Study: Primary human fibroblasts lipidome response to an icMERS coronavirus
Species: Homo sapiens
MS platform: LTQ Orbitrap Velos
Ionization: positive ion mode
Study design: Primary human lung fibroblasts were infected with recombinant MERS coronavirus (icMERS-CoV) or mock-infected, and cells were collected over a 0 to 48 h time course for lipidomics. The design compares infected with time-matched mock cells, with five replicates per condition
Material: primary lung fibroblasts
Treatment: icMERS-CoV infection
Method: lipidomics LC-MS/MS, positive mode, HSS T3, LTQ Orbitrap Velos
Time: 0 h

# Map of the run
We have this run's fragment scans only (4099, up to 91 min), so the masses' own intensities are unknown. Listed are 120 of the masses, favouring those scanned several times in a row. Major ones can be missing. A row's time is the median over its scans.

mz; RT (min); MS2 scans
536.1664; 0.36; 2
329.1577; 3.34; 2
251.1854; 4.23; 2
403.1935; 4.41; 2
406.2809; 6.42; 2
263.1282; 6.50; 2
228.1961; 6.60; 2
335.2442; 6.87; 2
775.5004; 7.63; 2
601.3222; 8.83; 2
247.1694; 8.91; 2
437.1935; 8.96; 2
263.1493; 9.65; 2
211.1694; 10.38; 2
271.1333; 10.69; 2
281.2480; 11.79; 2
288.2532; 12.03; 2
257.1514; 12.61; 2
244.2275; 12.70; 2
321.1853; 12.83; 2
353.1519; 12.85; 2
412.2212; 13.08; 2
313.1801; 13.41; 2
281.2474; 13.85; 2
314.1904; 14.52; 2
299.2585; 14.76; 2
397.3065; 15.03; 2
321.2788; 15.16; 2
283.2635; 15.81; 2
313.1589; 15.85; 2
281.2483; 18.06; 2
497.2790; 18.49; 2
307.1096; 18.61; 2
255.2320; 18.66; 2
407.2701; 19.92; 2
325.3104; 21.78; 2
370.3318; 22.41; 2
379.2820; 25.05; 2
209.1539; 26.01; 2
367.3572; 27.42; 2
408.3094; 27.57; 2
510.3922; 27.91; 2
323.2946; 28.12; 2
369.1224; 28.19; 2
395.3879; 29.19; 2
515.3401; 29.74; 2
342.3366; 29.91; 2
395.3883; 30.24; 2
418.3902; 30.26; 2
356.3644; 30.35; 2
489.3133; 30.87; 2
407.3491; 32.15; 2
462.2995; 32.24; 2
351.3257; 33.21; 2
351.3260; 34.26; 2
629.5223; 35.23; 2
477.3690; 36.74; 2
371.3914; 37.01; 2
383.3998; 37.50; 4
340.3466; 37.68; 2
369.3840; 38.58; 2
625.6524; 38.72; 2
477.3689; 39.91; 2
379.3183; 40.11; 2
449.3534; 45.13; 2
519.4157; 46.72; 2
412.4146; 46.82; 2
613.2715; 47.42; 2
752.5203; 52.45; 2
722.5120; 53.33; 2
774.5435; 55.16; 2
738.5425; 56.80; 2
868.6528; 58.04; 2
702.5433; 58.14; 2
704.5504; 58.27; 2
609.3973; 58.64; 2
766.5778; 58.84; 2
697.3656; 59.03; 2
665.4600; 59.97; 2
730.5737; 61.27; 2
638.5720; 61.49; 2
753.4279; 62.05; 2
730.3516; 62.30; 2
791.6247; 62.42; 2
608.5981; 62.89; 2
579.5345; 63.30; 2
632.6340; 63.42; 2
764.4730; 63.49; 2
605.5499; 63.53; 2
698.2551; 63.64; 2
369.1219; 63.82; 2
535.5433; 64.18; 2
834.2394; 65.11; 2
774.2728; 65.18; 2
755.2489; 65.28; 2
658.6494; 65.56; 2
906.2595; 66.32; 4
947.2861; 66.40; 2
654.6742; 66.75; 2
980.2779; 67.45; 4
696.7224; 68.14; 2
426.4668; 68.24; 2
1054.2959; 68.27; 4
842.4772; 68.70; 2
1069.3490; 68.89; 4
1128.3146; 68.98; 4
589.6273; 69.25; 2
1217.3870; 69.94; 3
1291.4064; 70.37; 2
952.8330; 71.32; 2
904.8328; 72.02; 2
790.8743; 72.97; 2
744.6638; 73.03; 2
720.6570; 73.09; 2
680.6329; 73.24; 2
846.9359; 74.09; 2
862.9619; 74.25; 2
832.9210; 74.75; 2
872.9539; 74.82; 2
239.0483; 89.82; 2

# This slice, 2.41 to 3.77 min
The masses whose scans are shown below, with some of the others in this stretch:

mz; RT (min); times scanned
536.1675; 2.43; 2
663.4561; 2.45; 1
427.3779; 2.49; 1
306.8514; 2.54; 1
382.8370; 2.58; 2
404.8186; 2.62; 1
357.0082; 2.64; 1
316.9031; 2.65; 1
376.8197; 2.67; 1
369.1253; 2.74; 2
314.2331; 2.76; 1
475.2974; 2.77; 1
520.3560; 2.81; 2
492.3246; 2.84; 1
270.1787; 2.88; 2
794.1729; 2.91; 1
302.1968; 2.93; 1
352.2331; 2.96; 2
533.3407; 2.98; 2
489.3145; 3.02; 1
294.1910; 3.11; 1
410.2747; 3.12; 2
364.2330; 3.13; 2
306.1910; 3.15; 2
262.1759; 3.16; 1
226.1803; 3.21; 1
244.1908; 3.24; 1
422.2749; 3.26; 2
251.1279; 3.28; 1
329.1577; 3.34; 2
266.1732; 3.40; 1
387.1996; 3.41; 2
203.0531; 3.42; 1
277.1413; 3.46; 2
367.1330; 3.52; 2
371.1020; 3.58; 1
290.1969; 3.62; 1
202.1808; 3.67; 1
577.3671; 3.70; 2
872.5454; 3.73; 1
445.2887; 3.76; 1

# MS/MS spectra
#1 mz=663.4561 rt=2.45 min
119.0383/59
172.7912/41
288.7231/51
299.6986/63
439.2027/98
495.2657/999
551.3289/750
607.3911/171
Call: Likely Tris(2,4-di-tert-butylphenyl)phosphate, CC(C)(C)c1ccc(OP(=O)(Oc2ccc(C(C)(C)C)cc2C(C)(C)C)Oc2ccc(C(C)(C)C)cc2C(C)(C)C)c(C(C)(C)C)c1 (C42H63O4P, [M+H]+). Confidence 0.80. Likely class: Organic phosphoric acids and derivatives.
Possible structures for C42H63O4P [M+H]+ (probability):
  Tris(2,4-di-tert-butylphenyl)phosphate, CC(C)(C)c1ccc(OP(=O)(Oc2ccc(C(C)(C)C)cc2C(C)(C)C)Oc2ccc(C(C)(C)C)cc2C(C)(C)C)c(C(C)(C)C)c1: 0.80
  tris(3,5-ditert-butylphenyl) phosphate, CC(C)(C)c1cc(OP(=O)(Oc2cc(C(C)(C)C)cc(C(C)(C)C)c2)Oc2cc(C(C)(C)C)cc(C(C)(C)C)c2)cc(C(C)(C)C)c1: 0.04
  not listed: 0.16
Peaks:
  m/z 439.2027 C26H32O4P+
  m/z 495.2657 C30H40O4P+ loss of C12H24
  m/z 551.3289 C34H48O4P+ loss of C8H16
  m/z 607.3911 C38H56O4P+ loss of C4H8

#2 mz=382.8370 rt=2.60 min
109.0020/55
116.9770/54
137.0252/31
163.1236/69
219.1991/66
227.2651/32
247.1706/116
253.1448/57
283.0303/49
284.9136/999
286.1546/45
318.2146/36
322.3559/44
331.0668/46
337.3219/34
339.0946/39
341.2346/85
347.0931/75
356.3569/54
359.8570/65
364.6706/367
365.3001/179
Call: Reads as inorganic or metal-containing ion. This scan alone may not settle the call. Confidence 0.78.

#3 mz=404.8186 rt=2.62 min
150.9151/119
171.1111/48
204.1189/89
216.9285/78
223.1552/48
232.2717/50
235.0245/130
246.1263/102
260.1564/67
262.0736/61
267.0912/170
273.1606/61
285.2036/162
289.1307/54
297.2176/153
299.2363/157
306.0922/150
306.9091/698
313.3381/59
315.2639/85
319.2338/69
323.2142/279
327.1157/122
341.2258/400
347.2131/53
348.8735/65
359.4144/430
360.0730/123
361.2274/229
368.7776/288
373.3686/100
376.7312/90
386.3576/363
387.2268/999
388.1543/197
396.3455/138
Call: Reads as inorganic or metal-containing ion. This scan alone may not settle the call. Confidence 0.59.

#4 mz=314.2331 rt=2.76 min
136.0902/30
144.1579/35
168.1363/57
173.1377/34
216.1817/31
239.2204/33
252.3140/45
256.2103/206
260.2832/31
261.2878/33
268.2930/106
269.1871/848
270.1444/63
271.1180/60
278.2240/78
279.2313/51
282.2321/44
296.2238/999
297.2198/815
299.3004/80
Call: Best ion formula, uncertain: C17H32NO4+. This scan alone may not settle the call. Some main peaks are unassigned, so the spectrum may be mixed.

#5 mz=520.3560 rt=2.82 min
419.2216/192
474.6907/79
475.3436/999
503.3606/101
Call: Best ion formula, uncertain: C30H51NO4P+. This scan alone may not settle the call. Some main peaks are unassigned, so the spectrum may be mixed.

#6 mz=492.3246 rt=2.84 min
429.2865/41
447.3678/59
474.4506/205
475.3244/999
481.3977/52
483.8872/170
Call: Best ion formula, uncertain: C28H47NO4P+. Another ion of the same compound would help confirm this.

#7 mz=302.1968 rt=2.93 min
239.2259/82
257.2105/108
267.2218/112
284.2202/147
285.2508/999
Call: Best ion formula, uncertain: C15H28NO5+. This scan alone may not settle the call. Some main peaks are unassigned, so the spectrum may be mixed.

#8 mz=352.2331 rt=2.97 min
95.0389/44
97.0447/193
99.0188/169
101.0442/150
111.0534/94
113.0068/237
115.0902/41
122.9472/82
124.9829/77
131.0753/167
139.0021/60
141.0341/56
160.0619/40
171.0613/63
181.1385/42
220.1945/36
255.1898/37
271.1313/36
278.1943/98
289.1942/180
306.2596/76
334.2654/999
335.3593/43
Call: Ion formula C16H34NO7+; adduct and structure open. This scan alone may not settle the call. Some main peaks are unassigned, so the spectrum may be mixed.

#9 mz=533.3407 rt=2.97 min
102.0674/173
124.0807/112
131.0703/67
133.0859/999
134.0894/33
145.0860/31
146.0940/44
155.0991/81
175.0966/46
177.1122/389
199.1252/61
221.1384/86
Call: By mass alone: 133.0859 C6H13O3+, 131.0703 C6H11O3+. Formula: undetermined. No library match.

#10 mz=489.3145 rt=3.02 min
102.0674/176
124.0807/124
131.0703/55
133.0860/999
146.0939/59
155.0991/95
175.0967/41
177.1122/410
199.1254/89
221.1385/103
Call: By mass alone: 133.0860 C6H13O3+, 131.0703 C6H11O3+. Formula: undetermined. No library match.

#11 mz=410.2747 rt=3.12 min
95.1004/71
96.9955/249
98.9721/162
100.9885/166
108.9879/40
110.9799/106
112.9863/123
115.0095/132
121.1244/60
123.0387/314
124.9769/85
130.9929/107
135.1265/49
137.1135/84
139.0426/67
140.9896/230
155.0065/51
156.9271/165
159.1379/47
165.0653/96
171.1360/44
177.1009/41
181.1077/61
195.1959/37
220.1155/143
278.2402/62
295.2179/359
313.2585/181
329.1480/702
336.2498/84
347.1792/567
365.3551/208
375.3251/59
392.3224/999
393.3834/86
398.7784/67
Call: Best ion formula, uncertain: C19H40NO8+. This scan alone may not settle the call. Some main peaks are unassigned, so the spectrum may be mixed.

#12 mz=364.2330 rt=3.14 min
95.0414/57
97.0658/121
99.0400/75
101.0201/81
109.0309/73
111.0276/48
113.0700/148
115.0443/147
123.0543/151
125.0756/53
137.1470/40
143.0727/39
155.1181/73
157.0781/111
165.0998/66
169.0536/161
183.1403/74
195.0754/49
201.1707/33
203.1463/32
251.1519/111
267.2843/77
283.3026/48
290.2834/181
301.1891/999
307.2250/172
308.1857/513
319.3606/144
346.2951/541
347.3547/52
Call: Ion formula C17H34NO7+; adduct and structure open. This scan alone may not settle the call.

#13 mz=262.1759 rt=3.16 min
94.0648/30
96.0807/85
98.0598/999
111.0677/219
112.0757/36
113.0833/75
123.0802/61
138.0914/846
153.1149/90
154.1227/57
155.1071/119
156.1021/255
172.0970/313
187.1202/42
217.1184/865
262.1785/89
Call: Precursor loses C2H7N to 217.1184. Candidate ion formulas, none certain: C11H24N3O4+, score 0.86. Under C11H24N3O4+: peaks explained: 217.1184 C9H17N2O4+, 172.0970 C8H14NO3+, 156.1021 C8H14NO2+, 155.1071 C9H15O2+, 154.1227 C9H16NO+, 138.0914 C8H12NO+, 123.0802 C8H11O+, 98.0598 C5H8NO+, 96.0807 C6H10N+. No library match.

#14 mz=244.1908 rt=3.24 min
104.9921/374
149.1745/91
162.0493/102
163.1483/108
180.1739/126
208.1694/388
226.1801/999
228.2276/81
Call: Likely N-Undecanoylglycine, CCCCCCCCCCC(=O)NCC(=O)O or a close isomer (C13H25NO3, [M+H]+). Confidence 0.82.
Peaks:
  m/z 163.1483 C12H19+
  m/z 180.1739 C12H22N+ loss of CH2O2 + H2O
  m/z 208.1694 C13H22NO+ loss of 2 H2O
  m/z 226.1801 C13H24NO2+ loss of H2O

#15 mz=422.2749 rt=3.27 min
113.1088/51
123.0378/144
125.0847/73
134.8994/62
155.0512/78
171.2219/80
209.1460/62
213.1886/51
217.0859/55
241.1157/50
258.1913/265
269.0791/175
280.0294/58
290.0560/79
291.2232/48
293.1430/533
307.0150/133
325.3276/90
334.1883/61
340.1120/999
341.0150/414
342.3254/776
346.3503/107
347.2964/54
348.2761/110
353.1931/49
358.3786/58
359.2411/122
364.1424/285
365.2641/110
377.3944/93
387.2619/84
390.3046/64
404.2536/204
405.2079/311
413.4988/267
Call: Ion formula C20H40NO8+; adduct and structure open. This scan alone may not settle the call. Some main peaks are unassigned, so the spectrum may be mixed.

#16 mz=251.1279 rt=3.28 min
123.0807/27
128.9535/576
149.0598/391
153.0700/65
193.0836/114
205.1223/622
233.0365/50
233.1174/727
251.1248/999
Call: Precursor loses H2O to 233.1174, CH2O2 to 205.1223. Formula: undetermined. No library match.

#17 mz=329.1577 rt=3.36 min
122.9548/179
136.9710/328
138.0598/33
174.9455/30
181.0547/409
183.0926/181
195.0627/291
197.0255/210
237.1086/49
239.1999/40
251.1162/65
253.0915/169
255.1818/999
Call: Best ion formula, uncertain: C14H26NaO7+. This scan alone may not settle the call. Some main peaks are unassigned, so the spectrum may be mixed.

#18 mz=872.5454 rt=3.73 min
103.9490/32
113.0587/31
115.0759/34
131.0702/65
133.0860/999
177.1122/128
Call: Ion C38H82NO20+, likely [M+NH4]+ of C38H78O20; structure open. Confidence 0.86. Likely class: Organooxygen compounds.
Possible structures for C38H78O20 [M+NH4]+ (probability):
  OCCOCCOCCOCCOCCOCCOCCOCCOCCOCCOCCOCCOCCOCCOCCOCCOCCOCCOCCO: 0.47
  not listed: 0.53
Peaks:
  m/z 131.0702 C6H11O3+
  m/z 133.0860 C6H13O3+
  m/z 177.1122 C8H17O4+

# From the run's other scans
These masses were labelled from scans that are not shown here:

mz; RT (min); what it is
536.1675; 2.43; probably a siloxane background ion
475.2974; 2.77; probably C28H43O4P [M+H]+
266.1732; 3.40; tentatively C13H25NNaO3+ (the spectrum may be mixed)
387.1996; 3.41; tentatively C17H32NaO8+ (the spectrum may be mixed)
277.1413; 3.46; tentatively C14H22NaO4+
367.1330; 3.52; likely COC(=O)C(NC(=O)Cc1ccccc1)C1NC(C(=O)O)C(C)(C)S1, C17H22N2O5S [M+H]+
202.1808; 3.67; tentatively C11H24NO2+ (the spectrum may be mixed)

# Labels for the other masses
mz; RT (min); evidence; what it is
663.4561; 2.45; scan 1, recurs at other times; likely Tris(2,4-di-tert-butylphenyl)phosphate, C42H63O4P [M+H]+, usually a lab contaminant (perhaps background, or a peak's tail)
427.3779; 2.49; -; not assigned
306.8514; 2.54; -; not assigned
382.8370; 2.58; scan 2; probably an inorganic or metal-containing ion
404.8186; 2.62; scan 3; probably an inorganic or metal-containing ion
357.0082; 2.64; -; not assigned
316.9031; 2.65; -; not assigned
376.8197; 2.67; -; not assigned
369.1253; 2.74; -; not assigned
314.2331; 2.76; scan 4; tentatively C17H32NO4+ (the spectrum may be mixed)
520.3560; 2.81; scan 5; tentatively C30H51NO4P+ (the spectrum may be mixed)
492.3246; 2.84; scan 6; tentatively C28H47NO4P+
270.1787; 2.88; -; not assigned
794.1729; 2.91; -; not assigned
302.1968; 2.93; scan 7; tentatively C15H28NO5+ (the spectrum may be mixed)
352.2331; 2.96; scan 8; probably C16H34NO7+ (the spectrum may be mixed)
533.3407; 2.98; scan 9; not assigned
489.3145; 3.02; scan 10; not assigned
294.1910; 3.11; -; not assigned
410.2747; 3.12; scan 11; tentatively C19H40NO8+ (the spectrum may be mixed)
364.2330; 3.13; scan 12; probably C17H34NO7+
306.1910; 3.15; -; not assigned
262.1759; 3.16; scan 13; not assigned
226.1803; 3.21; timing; probably [M+H-H2O]+ of the molecule that gives 244.1908 (likely N-Undecanoylglycine or an isomer)
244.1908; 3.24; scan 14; likely N-Undecanoylglycine or an isomer, C13H25NO3 [M+H]+
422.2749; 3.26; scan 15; probably C20H40NO8+ (the spectrum may be mixed)
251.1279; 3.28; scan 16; not assigned
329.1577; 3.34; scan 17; tentatively C14H26NaO7+ (the spectrum may be mixed)
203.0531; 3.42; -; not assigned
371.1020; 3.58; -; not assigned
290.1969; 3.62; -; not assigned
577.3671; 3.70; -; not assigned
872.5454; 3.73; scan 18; probably C38H78O20 [M+NH4]+
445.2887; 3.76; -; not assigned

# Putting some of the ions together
- At 3.24 min, 2 masses probably come from one molecule, likely N-Undecanoylglycine or an isomer (C13H25NO3): 244.1908 [M+H]+ and 226.1803 [M+H-H2O]+.